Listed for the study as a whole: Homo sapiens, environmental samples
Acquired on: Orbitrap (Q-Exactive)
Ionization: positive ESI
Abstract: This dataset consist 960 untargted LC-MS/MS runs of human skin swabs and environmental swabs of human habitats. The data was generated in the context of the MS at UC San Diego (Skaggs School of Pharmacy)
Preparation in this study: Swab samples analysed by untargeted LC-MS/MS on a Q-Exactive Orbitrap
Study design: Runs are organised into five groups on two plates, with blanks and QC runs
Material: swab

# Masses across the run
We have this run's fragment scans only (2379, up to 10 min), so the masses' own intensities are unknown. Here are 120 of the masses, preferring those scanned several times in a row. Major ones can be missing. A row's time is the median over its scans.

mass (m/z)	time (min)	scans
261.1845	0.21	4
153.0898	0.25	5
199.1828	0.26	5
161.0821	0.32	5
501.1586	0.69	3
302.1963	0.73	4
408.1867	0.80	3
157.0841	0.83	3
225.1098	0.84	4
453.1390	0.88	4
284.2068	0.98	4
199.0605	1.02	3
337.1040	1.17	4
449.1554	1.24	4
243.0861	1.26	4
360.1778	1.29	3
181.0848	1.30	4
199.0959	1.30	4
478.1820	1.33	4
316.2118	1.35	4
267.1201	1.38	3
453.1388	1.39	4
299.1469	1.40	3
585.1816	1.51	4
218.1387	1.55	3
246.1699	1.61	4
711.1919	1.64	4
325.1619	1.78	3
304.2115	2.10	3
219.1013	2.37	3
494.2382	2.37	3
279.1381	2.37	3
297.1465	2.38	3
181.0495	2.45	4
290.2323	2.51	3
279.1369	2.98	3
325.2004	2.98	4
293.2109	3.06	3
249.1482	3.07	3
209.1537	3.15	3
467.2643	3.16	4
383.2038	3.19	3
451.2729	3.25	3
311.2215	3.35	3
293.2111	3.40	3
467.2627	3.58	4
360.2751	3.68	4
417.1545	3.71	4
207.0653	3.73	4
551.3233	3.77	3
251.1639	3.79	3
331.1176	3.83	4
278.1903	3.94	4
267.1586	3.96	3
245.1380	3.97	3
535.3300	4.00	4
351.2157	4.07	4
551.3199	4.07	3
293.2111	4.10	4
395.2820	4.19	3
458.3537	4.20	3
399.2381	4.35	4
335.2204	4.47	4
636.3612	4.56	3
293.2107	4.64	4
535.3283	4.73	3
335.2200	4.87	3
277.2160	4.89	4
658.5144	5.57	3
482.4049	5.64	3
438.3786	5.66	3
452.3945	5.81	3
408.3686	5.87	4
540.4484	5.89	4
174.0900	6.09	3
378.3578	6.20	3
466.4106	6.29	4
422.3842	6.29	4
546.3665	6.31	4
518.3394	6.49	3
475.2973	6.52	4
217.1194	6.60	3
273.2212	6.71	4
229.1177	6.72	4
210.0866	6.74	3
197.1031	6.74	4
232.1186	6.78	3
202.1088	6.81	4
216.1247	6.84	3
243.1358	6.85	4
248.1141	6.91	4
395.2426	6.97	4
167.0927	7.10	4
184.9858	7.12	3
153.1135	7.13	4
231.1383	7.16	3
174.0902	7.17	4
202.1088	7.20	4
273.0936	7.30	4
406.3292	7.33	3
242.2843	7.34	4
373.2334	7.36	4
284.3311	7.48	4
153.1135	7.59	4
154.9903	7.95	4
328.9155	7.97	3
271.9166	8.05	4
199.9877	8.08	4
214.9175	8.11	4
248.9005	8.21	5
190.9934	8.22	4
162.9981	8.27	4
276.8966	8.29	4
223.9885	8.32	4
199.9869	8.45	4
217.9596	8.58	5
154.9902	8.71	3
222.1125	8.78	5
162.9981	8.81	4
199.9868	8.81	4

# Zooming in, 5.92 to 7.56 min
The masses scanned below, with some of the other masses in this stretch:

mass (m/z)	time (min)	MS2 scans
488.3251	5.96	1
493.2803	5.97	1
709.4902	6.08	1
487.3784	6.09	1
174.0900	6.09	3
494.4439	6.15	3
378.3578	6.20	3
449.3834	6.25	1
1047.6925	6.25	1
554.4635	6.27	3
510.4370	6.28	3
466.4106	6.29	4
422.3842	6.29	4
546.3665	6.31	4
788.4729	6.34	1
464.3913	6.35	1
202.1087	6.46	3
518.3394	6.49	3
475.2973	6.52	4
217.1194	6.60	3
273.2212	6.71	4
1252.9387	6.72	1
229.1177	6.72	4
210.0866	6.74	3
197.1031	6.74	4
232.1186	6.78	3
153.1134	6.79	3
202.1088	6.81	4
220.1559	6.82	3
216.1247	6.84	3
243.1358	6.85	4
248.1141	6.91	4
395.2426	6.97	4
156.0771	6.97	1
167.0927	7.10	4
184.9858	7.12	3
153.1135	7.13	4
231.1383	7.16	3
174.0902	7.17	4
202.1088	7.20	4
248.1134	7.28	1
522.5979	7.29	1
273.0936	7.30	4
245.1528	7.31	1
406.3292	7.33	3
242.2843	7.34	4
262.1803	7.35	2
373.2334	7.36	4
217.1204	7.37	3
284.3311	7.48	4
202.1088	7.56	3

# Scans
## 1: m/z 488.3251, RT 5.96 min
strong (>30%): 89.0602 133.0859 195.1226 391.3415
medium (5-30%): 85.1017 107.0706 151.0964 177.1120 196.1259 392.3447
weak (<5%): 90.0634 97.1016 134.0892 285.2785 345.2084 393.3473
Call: [M+NH4]+ of C22H46O8S; probably CCCCCCCCCCCCCCOCCOCCOCCOCCOS(=O)(=O)O or a near isomer. Estimated probability 0.74. Class: Organic sulfuric acids and derivatives.
Peak assignments: 85.1017: C6H13+; 89.0602: C4H9O2+; 107.0706: C4H11O3+; 133.0859: C6H13O3+; 151.0964: C6H15O4+; 177.1120: C8H17O4+; 195.1226: C8H19O5+; 285.2785: C18H37O2+; 391.3415: C22H47O5+

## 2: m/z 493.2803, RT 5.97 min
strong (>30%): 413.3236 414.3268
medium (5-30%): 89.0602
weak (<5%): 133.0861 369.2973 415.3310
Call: Elutes with scan 1, and the two masses fit one molecule, C22H46O8S, as [M+NH4]+ there and [M+Na]+ here. [M+Na]+ of C22H46O8S; probably CCCCCCCCCCCCCCOCCOCCOCCOCCOS(=O)(=O)O or a near isomer. Estimated probability 0.74. Class: Organic sulfuric acids and derivatives.
Peak assignments: 89.0602: C4H9O2+; 133.0861: C6H13O3+; 413.3236: C22H46NaO5+

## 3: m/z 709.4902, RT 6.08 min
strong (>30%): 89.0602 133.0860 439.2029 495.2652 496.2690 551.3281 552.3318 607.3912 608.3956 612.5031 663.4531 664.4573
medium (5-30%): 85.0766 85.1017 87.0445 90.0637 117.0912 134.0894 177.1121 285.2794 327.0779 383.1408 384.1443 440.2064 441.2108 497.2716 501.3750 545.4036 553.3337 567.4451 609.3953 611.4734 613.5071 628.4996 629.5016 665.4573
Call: Small ions: 133.0860 C6H13O3+, 117.0912 C6H13O2+, 89.0602 C4H9O2+, 87.0445 C4H7O2+, 85.1017 C6H13+, 85.0766 C4H9N2+. Possible markers: 133.0860 (polyethylene glycol unit), 89.0602 (polyethylene glycol unit). Formula: undetermined. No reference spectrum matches.

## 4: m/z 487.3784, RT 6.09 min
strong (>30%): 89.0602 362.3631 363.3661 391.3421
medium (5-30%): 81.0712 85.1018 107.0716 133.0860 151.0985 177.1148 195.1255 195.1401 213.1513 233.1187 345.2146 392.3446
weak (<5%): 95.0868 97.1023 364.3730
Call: Small ions: 151.0985 C7H11N4+, 133.0860 C6H13O3+, 89.0602 C4H9O2+, 85.1018 C6H13+. Possible markers: 133.0860 (polyethylene glycol unit), 89.0602 (polyethylene glycol unit). Formula: undetermined. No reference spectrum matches.

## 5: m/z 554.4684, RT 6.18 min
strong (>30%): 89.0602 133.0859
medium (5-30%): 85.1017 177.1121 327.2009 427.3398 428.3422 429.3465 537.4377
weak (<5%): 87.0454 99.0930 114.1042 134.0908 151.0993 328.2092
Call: Small ions: 133.0859 C6H13O3+, 89.0602 C4H9O2+, 85.1017 C6H13+. Possible markers: 133.0859 (polyethylene glycol unit), 89.0602 (polyethylene glycol unit). Formula: undetermined. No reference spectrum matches.

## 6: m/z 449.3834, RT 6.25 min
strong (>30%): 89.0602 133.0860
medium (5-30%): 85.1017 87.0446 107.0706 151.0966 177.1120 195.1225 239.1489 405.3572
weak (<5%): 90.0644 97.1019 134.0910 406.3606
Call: [M+H]+ of C25H52O6; a weak lead is CCCCCCCCCCCCCCCOCCOCCOCCOCCOCCO or something close to it. Estimated probability 0.54. Class: Organooxygen compounds.
Peak assignments: 85.1017: C6H13+; 87.0446: C4H7O2+; 97.1019: C7H13+; 107.0706: C4H11O3+; 151.0966: C6H15O4+; 195.1225: C8H19O5+; 239.1489: C10H23O6+; 405.3572: C23H49O5+

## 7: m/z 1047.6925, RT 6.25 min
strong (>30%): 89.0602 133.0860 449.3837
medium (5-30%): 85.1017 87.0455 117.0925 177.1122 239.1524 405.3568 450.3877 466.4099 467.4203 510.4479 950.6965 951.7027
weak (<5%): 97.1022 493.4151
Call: Small ions: 133.0860 C6H13O3+, 89.0602 C4H9O2+, 85.1017 C6H13+. Possible markers: 133.0860 (polyethylene glycol unit), 89.0602 (polyethylene glycol unit). Formula: undetermined. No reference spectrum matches.

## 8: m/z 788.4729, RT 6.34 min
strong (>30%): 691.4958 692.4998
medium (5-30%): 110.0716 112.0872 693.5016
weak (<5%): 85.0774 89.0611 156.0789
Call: Small ions: 112.0872 C5H10N3+, 110.0716 C5H8N3+. Formula: undetermined. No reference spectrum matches.

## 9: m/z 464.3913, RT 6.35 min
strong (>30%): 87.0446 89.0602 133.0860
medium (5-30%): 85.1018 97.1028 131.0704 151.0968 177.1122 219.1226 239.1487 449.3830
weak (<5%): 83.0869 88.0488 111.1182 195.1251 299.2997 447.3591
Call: Small ions: 151.0968 C6H15O4+, 133.0860 C6H13O3+, 131.0704 C6H11O3+, 89.0602 C4H9O2+, 87.0446 C4H7O2+, 85.1018 C6H13+. Possible markers: 133.0860 (polyethylene glycol unit), 89.0602 (polyethylene glycol unit). Formula: undetermined. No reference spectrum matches.

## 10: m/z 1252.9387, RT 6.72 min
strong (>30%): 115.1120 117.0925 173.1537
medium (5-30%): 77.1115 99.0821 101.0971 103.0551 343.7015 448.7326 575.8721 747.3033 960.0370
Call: Small ions: 173.1537 C10H21O2+, 115.1120 C7H15O+. Formula: undetermined. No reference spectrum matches.

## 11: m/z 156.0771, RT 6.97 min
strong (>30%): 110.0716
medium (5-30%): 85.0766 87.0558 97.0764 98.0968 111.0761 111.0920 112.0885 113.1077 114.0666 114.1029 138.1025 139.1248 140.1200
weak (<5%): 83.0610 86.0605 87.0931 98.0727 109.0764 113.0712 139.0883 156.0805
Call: [M+H]+ of C6H9N3O2; best candidate, uncertain: histidine, NC(Cc1c[nH]cn1)C(=O)O. Estimated probability 0.54.
Peak assignments: 85.0766: C4H9N2+; 86.0605: C4H8NO+; 87.0558: C3H7N2O+; 97.0764: C5H9N2+; 110.0716: C5H8N3+; 114.0666: C4H8N3O+
Structure candidates for C6H9N3O2 [M+H]+, most likely first: histidine, NC(Cc1c[nH]cn1)C(=O)O: 54%; not listed: 46%

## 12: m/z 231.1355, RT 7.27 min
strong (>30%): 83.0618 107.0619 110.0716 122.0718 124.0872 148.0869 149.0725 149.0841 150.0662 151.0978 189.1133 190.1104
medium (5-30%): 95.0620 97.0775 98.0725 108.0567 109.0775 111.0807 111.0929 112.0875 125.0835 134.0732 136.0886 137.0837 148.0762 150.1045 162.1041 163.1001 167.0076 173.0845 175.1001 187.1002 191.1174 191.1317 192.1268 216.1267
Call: Small ions: 151.0978 C7H11N4+, 148.0869 C8H10N3+, 124.0872 C6H10N3+, 122.0718 C6H8N3+, 111.0807 C7H11O+, 110.0716 C5H8N3+. Possible markers: 110.0716 (histidine immonium). Formula: undetermined. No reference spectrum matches.

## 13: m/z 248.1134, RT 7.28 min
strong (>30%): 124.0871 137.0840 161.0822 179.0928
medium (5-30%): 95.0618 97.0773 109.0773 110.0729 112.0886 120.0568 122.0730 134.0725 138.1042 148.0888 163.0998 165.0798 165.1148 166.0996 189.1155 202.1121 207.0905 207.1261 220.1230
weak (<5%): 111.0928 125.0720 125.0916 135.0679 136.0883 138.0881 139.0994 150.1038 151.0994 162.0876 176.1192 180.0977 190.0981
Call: Best ion formula, uncertain: C11H14N5O2+. Estimated probability 0.61.
Peak assignments: 109.0773: C6H9N2+; 111.0928: C6H11N2+; 122.0730: C8H10O+•; 124.0871: C6H10N3+; 125.0720: C6H9N2O+; 137.0840: C8H11NO+•; 161.0822: C8H9N4+; 165.1148: C8H13N4+; 179.0928: C8H11N4O+

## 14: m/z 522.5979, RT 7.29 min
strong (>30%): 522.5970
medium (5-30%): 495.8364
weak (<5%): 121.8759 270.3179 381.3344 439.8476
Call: Best ion formula, uncertain: C36H76N+. A better scan would help confirm this.

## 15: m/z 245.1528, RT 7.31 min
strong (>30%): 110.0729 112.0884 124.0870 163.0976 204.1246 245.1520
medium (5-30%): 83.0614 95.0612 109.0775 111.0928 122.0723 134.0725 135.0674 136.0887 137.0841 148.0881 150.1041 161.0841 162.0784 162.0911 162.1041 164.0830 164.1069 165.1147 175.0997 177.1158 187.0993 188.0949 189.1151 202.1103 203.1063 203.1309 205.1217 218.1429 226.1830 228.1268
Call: Mass differences fit NH3 to 228.1268, C3H6 to 203.1063. Small ions: 124.0870 C6H10N3+. Formula: undetermined. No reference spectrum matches.

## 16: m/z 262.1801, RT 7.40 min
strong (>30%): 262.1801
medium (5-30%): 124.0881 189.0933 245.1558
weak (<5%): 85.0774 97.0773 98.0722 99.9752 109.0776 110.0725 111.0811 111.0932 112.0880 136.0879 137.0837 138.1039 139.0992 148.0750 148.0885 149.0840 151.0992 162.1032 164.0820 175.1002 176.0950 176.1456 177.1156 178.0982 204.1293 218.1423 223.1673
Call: Best ion formula, uncertain: C16H24NO2+. Estimated probability 0.85.
Peak assignments: 111.0811: C7H11O+; 136.0879: C9H12O+•; 137.0837: C8H11NO+•; 148.0750: C9H10NO+; 148.0885: C10H12O+•; 149.0840: C9H11NO+•; 151.0992: C9H13NO+•; 175.1002: C11H13NO+•; 177.1156: C11H15NO+•; 262.1801: C16H24NO2+ (precursor)

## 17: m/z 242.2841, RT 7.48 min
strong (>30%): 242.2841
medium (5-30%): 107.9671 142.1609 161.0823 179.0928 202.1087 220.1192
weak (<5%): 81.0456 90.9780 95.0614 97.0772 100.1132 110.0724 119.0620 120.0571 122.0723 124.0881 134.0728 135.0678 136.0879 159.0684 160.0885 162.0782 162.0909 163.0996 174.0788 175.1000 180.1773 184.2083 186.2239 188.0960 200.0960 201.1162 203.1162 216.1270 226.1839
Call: Best ion formula, uncertain: C16H36N+.

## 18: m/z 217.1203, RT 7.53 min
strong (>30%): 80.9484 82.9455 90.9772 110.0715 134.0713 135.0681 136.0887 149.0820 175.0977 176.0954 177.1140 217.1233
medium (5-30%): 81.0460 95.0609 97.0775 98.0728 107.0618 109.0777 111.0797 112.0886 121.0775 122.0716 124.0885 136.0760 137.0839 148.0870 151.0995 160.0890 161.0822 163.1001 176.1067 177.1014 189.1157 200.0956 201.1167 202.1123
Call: Small ions: 161.0822 C8H9N4+, 148.0870 C8H10N3+, 134.0713 C7H8N3+, 122.0716 C6H8N3+, 110.0715 C5H8N3+, 95.0609 C5H7N2+. Possible markers: 110.0715 (histidine immonium). Formula: undetermined. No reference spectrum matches.

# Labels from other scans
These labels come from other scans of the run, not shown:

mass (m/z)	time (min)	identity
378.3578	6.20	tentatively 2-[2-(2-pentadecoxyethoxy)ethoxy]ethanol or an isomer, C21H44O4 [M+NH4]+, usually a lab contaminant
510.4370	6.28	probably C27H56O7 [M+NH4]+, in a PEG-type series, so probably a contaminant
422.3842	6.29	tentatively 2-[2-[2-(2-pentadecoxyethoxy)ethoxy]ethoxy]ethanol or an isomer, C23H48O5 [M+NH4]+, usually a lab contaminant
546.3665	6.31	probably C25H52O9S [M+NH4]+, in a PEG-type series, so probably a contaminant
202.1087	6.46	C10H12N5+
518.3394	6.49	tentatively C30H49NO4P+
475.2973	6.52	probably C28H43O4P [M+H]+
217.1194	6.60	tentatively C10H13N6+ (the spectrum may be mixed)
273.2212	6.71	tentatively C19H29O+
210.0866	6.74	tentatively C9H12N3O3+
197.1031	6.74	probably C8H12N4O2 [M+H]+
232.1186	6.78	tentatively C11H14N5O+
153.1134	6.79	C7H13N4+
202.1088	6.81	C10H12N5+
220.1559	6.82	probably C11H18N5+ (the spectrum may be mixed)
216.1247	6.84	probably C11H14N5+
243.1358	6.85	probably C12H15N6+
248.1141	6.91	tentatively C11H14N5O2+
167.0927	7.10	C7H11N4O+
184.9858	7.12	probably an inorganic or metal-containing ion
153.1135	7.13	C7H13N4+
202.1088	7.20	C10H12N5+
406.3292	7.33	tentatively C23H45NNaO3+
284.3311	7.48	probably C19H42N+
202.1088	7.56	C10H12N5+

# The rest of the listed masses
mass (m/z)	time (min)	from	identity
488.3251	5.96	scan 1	likely CCCCCCCCCCCCCCOCCOCCOCCOCCOS(=O)(=O)O or an isomer, C22H46O8S [M+NH4]+, usually a lab contaminant
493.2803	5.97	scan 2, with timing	probably [M+Na]+ of the molecule that gives 488.3251 (likely CCCCCCCCCCCCCCOCCOCCOCCOCCOS(=O)(=O)O or an isomer), usually a lab contaminant
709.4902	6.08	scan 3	unlabelled
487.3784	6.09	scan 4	unlabelled
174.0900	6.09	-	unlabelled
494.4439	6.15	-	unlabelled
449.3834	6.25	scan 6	tentatively CCCCCCCCCCCCCCCOCCOCCOCCOCCOCCO or an isomer, C25H52O6 [M+H]+, usually a lab contaminant
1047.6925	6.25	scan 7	unlabelled
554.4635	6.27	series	likely a PEG-type polymer or detergent, one of a series 44.026 Da apart in neutral mass
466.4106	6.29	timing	probably [M+NH4]+ of the molecule that gives 449.3834 (tentatively CCCCCCCCCCCCCCCOCCOCCOCCOCCOCCO or an isomer), usually a lab contaminant
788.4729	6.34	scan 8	unlabelled
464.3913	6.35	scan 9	unlabelled
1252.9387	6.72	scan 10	unlabelled
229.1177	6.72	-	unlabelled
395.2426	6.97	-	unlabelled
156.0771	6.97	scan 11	tentatively histidine, C6H9N3O2 [M+H]+
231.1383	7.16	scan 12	unlabelled
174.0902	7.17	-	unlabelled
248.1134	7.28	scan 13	tentatively C11H14N5O2+
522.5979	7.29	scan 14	tentatively C36H76N+
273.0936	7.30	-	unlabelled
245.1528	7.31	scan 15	unlabelled
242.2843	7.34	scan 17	tentatively C16H36N+
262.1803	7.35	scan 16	tentatively C16H24NO2+
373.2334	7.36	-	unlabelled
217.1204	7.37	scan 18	unlabelled

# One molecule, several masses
- At 5.96 min, 2 masses probably come from one molecule, likely CCCCCCCCCCCCCCOCCOCCOCCOCCOS(=O)(=O)O or an isomer (C22H46O8S), usually a lab contaminant: 488.3251 [M+NH4]+ and 493.2803 [M+Na]+.
- At 6.25 min, 2 masses probably come from one molecule, tentatively CCCCCCCCCCCCCCCOCCOCCOCCOCCOCCO or an isomer (C25H52O6), usually a lab contaminant: 449.3834 [M+H]+ and 466.4106 [M+NH4]+.